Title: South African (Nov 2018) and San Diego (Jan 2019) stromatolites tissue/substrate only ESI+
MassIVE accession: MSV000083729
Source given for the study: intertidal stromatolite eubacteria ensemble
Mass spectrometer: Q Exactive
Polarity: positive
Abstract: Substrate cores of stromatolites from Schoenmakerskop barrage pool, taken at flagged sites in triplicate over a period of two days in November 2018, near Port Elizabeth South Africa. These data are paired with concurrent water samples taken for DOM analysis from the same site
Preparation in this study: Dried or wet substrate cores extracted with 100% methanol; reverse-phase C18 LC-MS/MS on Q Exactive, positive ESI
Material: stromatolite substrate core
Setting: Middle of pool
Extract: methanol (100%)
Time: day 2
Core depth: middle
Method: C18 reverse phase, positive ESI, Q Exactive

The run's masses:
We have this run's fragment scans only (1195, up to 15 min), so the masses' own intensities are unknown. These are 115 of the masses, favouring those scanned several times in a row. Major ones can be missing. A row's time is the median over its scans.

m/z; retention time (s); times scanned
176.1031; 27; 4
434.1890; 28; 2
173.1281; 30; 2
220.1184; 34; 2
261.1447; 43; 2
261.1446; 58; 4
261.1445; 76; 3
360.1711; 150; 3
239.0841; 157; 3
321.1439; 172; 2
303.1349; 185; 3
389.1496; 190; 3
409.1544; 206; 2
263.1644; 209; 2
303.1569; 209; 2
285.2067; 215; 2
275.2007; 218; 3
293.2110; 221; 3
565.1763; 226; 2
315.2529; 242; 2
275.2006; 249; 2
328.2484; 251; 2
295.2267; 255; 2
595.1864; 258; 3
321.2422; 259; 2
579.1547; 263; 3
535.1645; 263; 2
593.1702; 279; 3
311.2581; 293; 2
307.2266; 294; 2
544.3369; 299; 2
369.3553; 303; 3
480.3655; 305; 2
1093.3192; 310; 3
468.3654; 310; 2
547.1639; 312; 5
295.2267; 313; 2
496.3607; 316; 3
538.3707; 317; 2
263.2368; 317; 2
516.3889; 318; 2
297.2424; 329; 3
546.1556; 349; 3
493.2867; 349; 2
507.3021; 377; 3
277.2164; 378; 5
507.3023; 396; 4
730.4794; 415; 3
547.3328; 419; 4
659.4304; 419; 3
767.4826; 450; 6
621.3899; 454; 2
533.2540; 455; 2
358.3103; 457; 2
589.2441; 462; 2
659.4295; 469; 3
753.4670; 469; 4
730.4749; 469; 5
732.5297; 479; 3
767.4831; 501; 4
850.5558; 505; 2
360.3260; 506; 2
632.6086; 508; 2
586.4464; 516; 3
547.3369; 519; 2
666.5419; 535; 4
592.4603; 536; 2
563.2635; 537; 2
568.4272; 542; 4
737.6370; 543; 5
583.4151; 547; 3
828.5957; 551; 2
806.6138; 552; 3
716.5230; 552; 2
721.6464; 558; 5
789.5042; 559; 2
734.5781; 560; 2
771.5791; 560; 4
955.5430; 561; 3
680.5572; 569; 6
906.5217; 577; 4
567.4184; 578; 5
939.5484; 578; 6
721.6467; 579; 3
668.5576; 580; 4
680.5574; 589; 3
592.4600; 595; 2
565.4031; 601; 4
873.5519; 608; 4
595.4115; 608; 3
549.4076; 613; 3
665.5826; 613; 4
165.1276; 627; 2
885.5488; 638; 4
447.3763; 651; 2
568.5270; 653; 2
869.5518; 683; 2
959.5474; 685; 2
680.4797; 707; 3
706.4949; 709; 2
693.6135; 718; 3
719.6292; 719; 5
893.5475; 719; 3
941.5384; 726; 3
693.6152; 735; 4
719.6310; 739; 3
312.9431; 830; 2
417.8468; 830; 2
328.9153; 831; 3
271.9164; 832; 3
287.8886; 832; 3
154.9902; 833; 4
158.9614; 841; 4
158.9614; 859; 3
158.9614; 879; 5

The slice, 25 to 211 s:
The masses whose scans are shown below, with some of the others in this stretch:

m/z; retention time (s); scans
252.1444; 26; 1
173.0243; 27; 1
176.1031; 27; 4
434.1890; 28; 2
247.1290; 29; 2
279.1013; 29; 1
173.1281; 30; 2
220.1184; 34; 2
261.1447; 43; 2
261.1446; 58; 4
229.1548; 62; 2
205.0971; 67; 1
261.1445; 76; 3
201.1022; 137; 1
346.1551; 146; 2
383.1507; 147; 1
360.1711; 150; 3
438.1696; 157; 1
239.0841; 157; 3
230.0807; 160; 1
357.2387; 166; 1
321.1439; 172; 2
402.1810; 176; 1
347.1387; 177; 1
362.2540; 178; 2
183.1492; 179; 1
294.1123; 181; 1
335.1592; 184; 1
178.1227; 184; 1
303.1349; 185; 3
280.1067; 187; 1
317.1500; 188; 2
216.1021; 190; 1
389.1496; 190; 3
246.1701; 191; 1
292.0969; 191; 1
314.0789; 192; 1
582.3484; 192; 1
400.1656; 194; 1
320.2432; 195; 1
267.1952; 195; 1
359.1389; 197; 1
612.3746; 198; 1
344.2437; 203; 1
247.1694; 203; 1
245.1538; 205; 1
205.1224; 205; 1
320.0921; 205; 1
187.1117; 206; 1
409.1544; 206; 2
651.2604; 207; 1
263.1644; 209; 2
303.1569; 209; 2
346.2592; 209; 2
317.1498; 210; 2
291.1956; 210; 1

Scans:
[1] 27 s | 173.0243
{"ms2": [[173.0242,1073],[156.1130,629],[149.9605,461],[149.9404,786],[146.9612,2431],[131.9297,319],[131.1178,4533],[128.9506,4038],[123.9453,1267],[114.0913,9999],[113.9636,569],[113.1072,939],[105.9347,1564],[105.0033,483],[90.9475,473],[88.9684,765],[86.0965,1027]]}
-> No confident formula. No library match.

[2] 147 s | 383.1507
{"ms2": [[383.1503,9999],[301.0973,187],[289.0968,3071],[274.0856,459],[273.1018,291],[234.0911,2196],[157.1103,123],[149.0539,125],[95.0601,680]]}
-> By mass alone: 95.0601 C5H7N2+. Formula candidates: C23H19N4O2+ 0.42. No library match.

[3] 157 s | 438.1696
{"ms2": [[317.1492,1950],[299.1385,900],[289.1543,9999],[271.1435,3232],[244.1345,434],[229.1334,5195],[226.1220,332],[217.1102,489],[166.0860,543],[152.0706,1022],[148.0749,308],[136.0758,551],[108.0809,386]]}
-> By mass alone: 152.0706 C8H10NO2+, 136.0758 C8H10NO+. Formula candidates: C20H28N3O6S+ 0.47. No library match.

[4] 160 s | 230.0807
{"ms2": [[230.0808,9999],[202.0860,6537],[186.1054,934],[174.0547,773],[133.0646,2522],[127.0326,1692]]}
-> Precursor loses CO to 202.0860. Formula candidates: C13H12NO3+ 0.57. If right, neutral C13H11NO3, [M+H]+. If C13H12NO3+: fragment formulas: 202.0860 C12H12NO2+, 174.0547 C10H8NO2+, 133.0646 C9H9O+. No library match.

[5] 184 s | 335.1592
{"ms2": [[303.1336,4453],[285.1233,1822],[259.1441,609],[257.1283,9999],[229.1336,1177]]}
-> C17H23N2O5+; most likely C17H22N2O5 as [M+H]+. No structure assigned.
Annotated peaks:
m/z 303.1336 C16H19N2O4+ (CH4O lost)
m/z 285.1233 C16H17N2O3+
m/z 259.1441 C15H19N2O2+ (C2H4O3 lost)
m/z 257.1283 C15H17N2O2+ (C2H6O3 lost)
m/z 229.1336 C14H17N2O+

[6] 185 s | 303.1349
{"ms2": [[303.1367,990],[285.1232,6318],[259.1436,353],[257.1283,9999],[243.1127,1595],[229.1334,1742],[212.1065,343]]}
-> C16H19N2O4+; most likely C16H18N2O4 as [M+H]+. No structure assigned.
Candidates for C16H18N2O4 [M+H]+, with the chance of each:
C=CC1=C(C)C(=CC2=C(C)C(CCC(=O)O)C(=O)N2)NC1=O 38%
C=CC1=C(C)C(=O)NC1=CC1=C(C)C(CCC(=O)O)C(=O)N1 35%
other 27%
Annotated peaks:
m/z 303.1367 C16H19N2O4+ precursor
m/z 285.1232 C16H17N2O3+ (H2O lost)
m/z 257.1283 C15H17N2O2+ (CH2O2 lost)
m/z 243.1127 C14H15N2O2+ (C2H4O2 lost)
m/z 229.1334 C14H17N2O+ (C2H2O3 lost)

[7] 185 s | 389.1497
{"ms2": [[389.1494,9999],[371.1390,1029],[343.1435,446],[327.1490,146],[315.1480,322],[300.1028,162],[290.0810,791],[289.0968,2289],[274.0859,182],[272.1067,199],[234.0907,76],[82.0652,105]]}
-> Composition C23H21N2O4+; not identified further.
Annotated peaks:
m/z 389.1494 C23H21N2O4+ precursor
m/z 371.1390 C23H19N2O3+ (H2O lost)
m/z 343.1435 C22H19N2O2+ (CH2O2 lost)
m/z 327.1490 C22H19N2O+ (CH2O3 lost)
m/z 315.1480 C21H19N2O+ (C2H2O3 lost)
m/z 300.1028 C20H14NO2+ (C3H7NO2 lost)
m/z 290.0810 C18H12NO3+ (C5H9NO lost)
m/z 289.0968 C18H13N2O2+
m/z 274.0859 C18H12NO2+
m/z 272.1067 C19H14NO+
m/z 82.0652 C5H8N+

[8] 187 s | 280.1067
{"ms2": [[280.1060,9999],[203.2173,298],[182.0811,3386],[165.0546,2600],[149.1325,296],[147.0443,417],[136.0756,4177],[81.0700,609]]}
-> By mass alone: 136.0756 C8H10NO+, 81.0700 C6H9+. Often a marker: 136.0756 (tyrosine immonium); isomers are possible. No confident formula. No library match.

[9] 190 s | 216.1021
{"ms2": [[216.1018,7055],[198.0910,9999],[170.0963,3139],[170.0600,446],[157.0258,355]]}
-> C13H14NO2+; most likely C13H13NO2 as [M+H]+. No structure assigned.
Annotated peaks:
m/z 216.1018 C13H14NO2+ precursor
m/z 198.0910 C13H12NO+ (H2O lost)
m/z 170.0963 C12H12N+ (CH2O2 lost)
m/z 170.0600 C11H8NO+ (C2H6O lost)

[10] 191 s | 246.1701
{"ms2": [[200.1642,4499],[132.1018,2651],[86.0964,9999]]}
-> Composition C12H24NO4+; not identified further. Likely class: Carboxylic acids and derivatives.
Annotated peaks:
m/z 200.1642 C11H22NO2+ (CH2O2 lost)
m/z 132.1018 C6H14NO2+
m/z 86.0964 C5H12N+

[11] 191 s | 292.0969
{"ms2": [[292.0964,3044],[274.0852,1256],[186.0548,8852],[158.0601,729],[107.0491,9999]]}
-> C18H14NO3+; most likely C18H13NO3 as [M+H]+. No structure assigned.
Annotated peaks:
m/z 292.0964 C18H14NO3+ precursor
m/z 274.0852 C18H12NO2+ (H2O lost)
m/z 186.0548 C11H8NO2+
m/z 158.0601 C10H8NO+
m/z 107.0491 C7H7O+

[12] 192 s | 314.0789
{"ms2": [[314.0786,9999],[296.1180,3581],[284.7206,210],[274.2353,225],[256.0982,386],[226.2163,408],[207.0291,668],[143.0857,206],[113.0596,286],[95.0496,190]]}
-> Elutes with scan 11, and together they fit one molecule, C18H13NO3, as [M+H]+ there and [M+Na]+ here. That would make the ion C18H13NNaO3+.

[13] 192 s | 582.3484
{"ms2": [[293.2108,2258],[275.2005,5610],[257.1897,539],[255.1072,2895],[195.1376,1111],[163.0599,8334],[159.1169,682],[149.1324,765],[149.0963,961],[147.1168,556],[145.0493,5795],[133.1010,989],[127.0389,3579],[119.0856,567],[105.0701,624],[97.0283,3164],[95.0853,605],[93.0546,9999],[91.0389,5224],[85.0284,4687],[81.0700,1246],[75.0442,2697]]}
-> C27H52NO12+; most likely C27H48O12 as [M+NH4]+. No structure assigned.
Annotated peaks:
m/z 293.2108 C18H29O3+
m/z 275.2005 C18H27O2+
m/z 257.1897 C18H25O+
m/z 255.1072 C9H19O8+
m/z 195.1376 C12H19O2+
m/z 163.0599 C6H11O5+
m/z 159.1169 C12H15+
m/z 149.1324 C11H17+
m/z 149.0963 C10H13O+
m/z 147.1168 C11H15+
m/z 145.0493 C6H9O4+
m/z 133.1010 C10H13+
m/z 127.0389 C6H7O3+
m/z 119.0856 C9H11+
m/z 105.0701 C8H9+
m/z 97.0283 C5H5O2+
m/z 95.0853 C7H11+
m/z 93.0546 C3H9O3+
m/z 91.0389 C3H7O3+
m/z 85.0284 C4H5O2+
m/z 81.0700 C6H9+
m/z 75.0442 C3H7O2+

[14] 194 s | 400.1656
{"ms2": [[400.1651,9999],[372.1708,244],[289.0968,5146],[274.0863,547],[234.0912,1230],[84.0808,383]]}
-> Best ion formula, uncertain: C24H22N3O3+.
Annotated peaks:
m/z 400.1651 C24H22N3O3+ precursor
m/z 372.1708 C23H22N3O2+ (CO lost)
m/z 289.0968 C18H13N2O2+
m/z 274.0863 C18H12NO2+
m/z 234.0912 C16H12NO+
m/z 84.0808 C5H10N+

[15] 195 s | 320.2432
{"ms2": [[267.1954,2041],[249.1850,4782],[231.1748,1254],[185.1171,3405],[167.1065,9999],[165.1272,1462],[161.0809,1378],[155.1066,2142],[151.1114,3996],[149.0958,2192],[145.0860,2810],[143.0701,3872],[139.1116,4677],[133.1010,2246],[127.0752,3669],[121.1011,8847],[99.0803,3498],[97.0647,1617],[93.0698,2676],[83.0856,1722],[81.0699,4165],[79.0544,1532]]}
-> Tentatively the lipid FA 16:1;O3 (C16H30O5, [M+NH4]+).
Annotated peaks:
m/z 267.1954 C16H27O3+ (2 H2O + NH3 lost)
m/z 249.1850 C16H25O2+
m/z 231.1748 C16H23O+
m/z 167.1065 C10H15O2+
m/z 165.1272 C11H17O+
m/z 161.0809 C7H13O4+
m/z 155.1066 C9H15O2+
m/z 151.1114 C10H15O+
m/z 149.0958 C10H13O+
m/z 145.0860 C7H13O3+
m/z 143.0701 C7H11O3+
m/z 139.1116 C9H15O+
m/z 133.1010 C10H13+
m/z 127.0752 C7H11O2+
m/z 121.1011 C9H13+
m/z 99.0803 C6H11O+
m/z 97.0647 C6H9O+
m/z 93.0698 C7H9+
m/z 83.0856 C6H11+
m/z 81.0699 C6H9+
m/z 79.0544 C6H7+

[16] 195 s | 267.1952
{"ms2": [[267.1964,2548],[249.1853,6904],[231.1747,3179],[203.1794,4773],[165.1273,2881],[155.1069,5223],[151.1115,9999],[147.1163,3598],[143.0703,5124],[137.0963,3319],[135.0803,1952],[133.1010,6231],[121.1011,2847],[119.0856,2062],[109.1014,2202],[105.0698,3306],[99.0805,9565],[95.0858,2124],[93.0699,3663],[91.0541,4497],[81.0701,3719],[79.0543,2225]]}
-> Elutes with scan 15, and the two masses fit one molecule, C16H30O5, as [M+NH4]+ there and [M+H-2H2O]+ here. The ion is then C16H27O3+.
Annotated peaks:
m/z 267.1964 C16H27O3+ precursor
m/z 249.1853 C16H25O2+ (H2O lost)
m/z 231.1747 C16H23O+ (2 H2O lost)
m/z 203.1794 C15H23+ (CH2O2 + H2O lost)
m/z 165.1273 C11H17O+
m/z 155.1069 C9H15O2+
m/z 151.1115 C10H15O+
m/z 147.1163 C11H15+
m/z 143.0703 C7H11O3+
m/z 137.0963 C9H13O+
m/z 135.0803 C9H11O+
m/z 133.1010 C10H13+
m/z 121.1011 C9H13+
m/z 119.0856 C9H11+
m/z 109.1014 C8H13+
m/z 105.0698 C8H9+
m/z 99.0805 C6H11O+
m/z 95.0858 C7H11+
m/z 93.0699 C7H9+
m/z 91.0541 C7H7+
m/z 81.0701 C6H9+
m/z 79.0543 C6H7+

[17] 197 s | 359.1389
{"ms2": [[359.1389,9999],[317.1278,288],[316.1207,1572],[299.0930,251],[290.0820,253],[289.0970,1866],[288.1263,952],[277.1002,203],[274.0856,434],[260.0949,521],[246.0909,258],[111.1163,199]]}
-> Best ion formula, uncertain: C22H19N2O3+.
Annotated peaks:
m/z 359.1389 C22H19N2O3+ precursor
m/z 317.1278 C20H17N2O2+ (C2H2O lost)
m/z 316.1207 C20H16N2O2+•
m/z 299.0930 C20H13NO2+•
m/z 290.0820 C18H12NO3+ (C4H7N lost)
m/z 289.0970 C18H13N2O2+ (C4H6O lost)
m/z 288.1263 C19H16N2O+•
m/z 274.0856 C18H12NO2+ (C4H7NO lost)
m/z 260.0949 C17H12N2O+•
m/z 246.0909 C17H12NO+

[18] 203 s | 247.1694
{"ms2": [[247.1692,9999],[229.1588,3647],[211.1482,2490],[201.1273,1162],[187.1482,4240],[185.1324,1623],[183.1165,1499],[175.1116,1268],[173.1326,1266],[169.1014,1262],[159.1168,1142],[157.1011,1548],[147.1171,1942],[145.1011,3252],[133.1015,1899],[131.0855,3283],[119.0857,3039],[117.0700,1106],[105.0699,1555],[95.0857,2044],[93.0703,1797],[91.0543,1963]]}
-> Composition C16H23O2+; not identified further.
Annotated peaks:
m/z 247.1692 C16H23O2+ precursor
m/z 229.1588 C16H21O+ (H2O lost)
m/z 211.1482 C16H19+ (2 H2O lost)
m/z 201.1273 C14H17O+ (C2H6O lost)
m/z 187.1482 C14H19+ (C2H4O2 lost)
m/z 185.1324 C14H17+ (C2H6O2 lost)
m/z 183.1165 C14H15+
m/z 175.1116 C12H15O+ (C4H8O lost)
m/z 173.1326 C13H17+ (C3H6O2 lost)
m/z 169.1014 C13H13+
m/z 159.1168 C12H15+ (C4H8O2 lost)
m/z 157.1011 C12H13+ (C4H10O2 lost)
m/z 147.1171 C11H15+
m/z 145.1011 C11H13+
m/z 133.1015 C10H13+
m/z 131.0855 C10H11+
m/z 119.0857 C9H11+
m/z 117.0700 C9H9+
m/z 105.0699 C8H9+
m/z 95.0857 C7H11+
m/z 93.0703 C7H9+
m/z 91.0543 C7H7+

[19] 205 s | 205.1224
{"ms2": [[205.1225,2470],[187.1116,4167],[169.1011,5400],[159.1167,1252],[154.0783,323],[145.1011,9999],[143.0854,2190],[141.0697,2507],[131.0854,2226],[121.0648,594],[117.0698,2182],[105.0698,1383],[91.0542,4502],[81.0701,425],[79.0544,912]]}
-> Composition C13H17O2+; not identified further.
Annotated peaks:
m/z 205.1225 C13H17O2+ precursor
m/z 187.1116 C13H15O+ (H2O lost)
m/z 169.1011 C13H13+ (2 H2O lost)
m/z 159.1167 C12H15+ (CH2O2 lost)
m/z 145.1011 C11H13+ (C2H4O2 lost)
m/z 143.0854 C11H11+ (C2H6O2 lost)
m/z 141.0697 C11H9+
m/z 131.0854 C10H11+ (C3H6O2 lost)
m/z 121.0648 C8H9O+ (C5H8O lost)
m/z 117.0698 C9H9+ (C4H8O2 lost)
m/z 105.0698 C8H9+
m/z 91.0542 C7H7+
m/z 81.0701 C6H9+
m/z 79.0544 C6H7+

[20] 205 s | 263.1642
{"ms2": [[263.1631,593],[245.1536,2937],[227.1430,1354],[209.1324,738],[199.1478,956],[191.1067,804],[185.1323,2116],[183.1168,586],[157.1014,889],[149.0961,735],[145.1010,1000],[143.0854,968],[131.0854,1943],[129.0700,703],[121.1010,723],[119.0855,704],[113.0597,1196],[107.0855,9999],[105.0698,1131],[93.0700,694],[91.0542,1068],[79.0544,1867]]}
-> Composition C16H23O3+; not identified further.
Annotated peaks:
m/z 263.1631 C16H23O3+ precursor
m/z 245.1536 C16H21O2+ (H2O lost)
m/z 227.1430 C16H19O+ (2 H2O lost)
m/z 209.1324 C16H17+ (3 H2O lost)
m/z 199.1478 C15H19+ (CH2O2 + H2O lost)
m/z 191.1067 C12H15O2+ (C4H8O lost)
m/z 185.1323 C14H17+ (C2H6O3 lost)
m/z 183.1168 C14H15+
m/z 157.1014 C12H13+
m/z 149.0961 C10H13O+
m/z 145.1010 C11H13+
m/z 143.0854 C11H11+
m/z 131.0854 C10H11+
m/z 129.0700 C10H9+
m/z 121.1010 C9H13+
m/z 119.0855 C9H11+
m/z 113.0597 C6H9O2+
m/z 107.0855 C8H11+
m/z 105.0698 C8H9+
m/z 93.0700 C7H9+
m/z 91.0542 C7H7+
m/z 79.0544 C6H7+

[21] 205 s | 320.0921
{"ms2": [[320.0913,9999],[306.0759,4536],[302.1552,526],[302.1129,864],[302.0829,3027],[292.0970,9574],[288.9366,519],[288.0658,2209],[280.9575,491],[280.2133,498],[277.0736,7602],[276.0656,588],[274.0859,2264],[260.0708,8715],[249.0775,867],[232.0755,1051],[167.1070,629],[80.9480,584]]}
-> Composition C19H14NO4+; not identified further.
Annotated peaks:
m/z 320.0913 C19H14NO4+ precursor
m/z 306.0759 C18H12NO4+ (CH2 lost)
m/z 292.0970 C18H14NO3+ (CO lost)
m/z 288.0658 C18H10NO3+ (CH4O lost)
m/z 277.0736 C17H11NO3+•
m/z 276.0656 C17H10NO3+ (C2H4O lost)
m/z 274.0859 C18H12NO2+ (CH2O2 lost)
m/z 260.0708 C17H10NO2+ (C2H4O2 lost)
m/z 232.0755 C16H10NO+ (C3H4O3 lost)

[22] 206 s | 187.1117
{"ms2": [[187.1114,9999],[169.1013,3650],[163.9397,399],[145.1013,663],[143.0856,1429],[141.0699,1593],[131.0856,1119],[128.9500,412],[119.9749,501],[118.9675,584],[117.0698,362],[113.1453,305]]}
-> Composition C13H15O+; not identified further.
Annotated peaks:
m/z 187.1114 C13H15O+ precursor
m/z 169.1013 C13H13+ (H2O lost)
m/z 145.1013 C11H13+ (C2H2O lost)
m/z 143.0856 C11H11+ (C2H4O lost)
m/z 141.0699 C11H9+ (C2H6O lost)
m/z 131.0856 C10H11+ (C3H4O lost)
m/z 117.0698 C9H9+ (C4H6O lost)

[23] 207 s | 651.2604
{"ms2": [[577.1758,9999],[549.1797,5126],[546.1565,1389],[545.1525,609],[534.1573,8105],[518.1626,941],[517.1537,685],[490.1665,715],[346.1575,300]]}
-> Formula candidates: C27H43N2O16+ 0.15. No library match.

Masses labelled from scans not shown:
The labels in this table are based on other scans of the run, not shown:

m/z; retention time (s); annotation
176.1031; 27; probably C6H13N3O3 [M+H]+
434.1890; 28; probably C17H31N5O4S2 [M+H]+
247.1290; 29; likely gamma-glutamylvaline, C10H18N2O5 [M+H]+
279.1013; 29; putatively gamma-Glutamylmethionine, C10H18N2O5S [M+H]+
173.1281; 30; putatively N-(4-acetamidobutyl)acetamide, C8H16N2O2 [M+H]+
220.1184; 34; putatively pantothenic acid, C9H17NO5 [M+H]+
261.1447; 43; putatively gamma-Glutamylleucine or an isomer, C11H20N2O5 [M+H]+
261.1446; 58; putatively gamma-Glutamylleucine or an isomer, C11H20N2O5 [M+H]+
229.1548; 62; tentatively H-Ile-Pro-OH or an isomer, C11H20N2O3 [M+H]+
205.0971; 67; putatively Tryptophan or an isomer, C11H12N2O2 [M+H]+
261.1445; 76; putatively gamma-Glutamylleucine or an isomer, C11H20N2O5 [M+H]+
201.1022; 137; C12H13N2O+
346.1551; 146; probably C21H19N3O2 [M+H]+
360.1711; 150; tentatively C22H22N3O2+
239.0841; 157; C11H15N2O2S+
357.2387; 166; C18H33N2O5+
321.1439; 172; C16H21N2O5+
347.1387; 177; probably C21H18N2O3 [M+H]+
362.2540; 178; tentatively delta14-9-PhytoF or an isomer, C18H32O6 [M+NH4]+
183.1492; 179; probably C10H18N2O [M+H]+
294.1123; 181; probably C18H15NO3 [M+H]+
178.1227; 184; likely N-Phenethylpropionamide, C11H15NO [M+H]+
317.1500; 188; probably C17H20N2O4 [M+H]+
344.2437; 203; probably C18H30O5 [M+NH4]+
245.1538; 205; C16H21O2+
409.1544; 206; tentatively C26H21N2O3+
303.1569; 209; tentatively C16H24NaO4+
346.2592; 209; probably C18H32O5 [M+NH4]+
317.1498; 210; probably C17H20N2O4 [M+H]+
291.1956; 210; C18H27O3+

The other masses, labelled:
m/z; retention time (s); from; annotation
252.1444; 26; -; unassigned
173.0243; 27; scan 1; unassigned
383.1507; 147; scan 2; unassigned
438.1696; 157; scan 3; unassigned
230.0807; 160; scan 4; unassigned
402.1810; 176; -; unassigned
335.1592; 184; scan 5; probably C17H22N2O5 [M+H]+
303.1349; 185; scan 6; probably C16H18N2O4 [M+H]+
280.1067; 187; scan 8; unassigned
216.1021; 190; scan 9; probably C13H13NO2 [M+H]+
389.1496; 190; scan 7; C23H21N2O4+
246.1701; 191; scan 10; C12H24NO4+
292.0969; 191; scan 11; probably C18H13NO3 [M+H]+
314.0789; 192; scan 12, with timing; probably [M+Na]+ of the molecule that gives 292.0969 (C18H13NO3)
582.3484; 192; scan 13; probably C27H48O12 [M+NH4]+
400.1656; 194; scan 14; tentatively C24H22N3O3+
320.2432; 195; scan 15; tentatively FA 16:1;O3, C16H30O5 [M+NH4]+
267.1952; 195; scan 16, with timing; probably [M+H-2H2O]+ of the molecule that gives 320.2432 (tentatively FA 16:1;O3)
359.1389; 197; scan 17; tentatively C22H19N2O3+
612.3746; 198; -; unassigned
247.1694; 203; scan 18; C16H23O2+
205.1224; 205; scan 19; C13H17O2+
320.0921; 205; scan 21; C19H14NO4+
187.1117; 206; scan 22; C13H15O+
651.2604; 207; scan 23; unassigned
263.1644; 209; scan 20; C16H23O3+

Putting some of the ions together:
- At 191 s, 2 masses probably come from one molecule, C18H13NO3: 292.0969 [M+H]+ and 314.0789 [M+Na]+.
- At 195 s, 2 masses probably come from one molecule, tentatively FA 16:1;O3 (C16H30O5): 320.2432 [M+NH4]+ and 267.1952 [M+H-2H2O]+.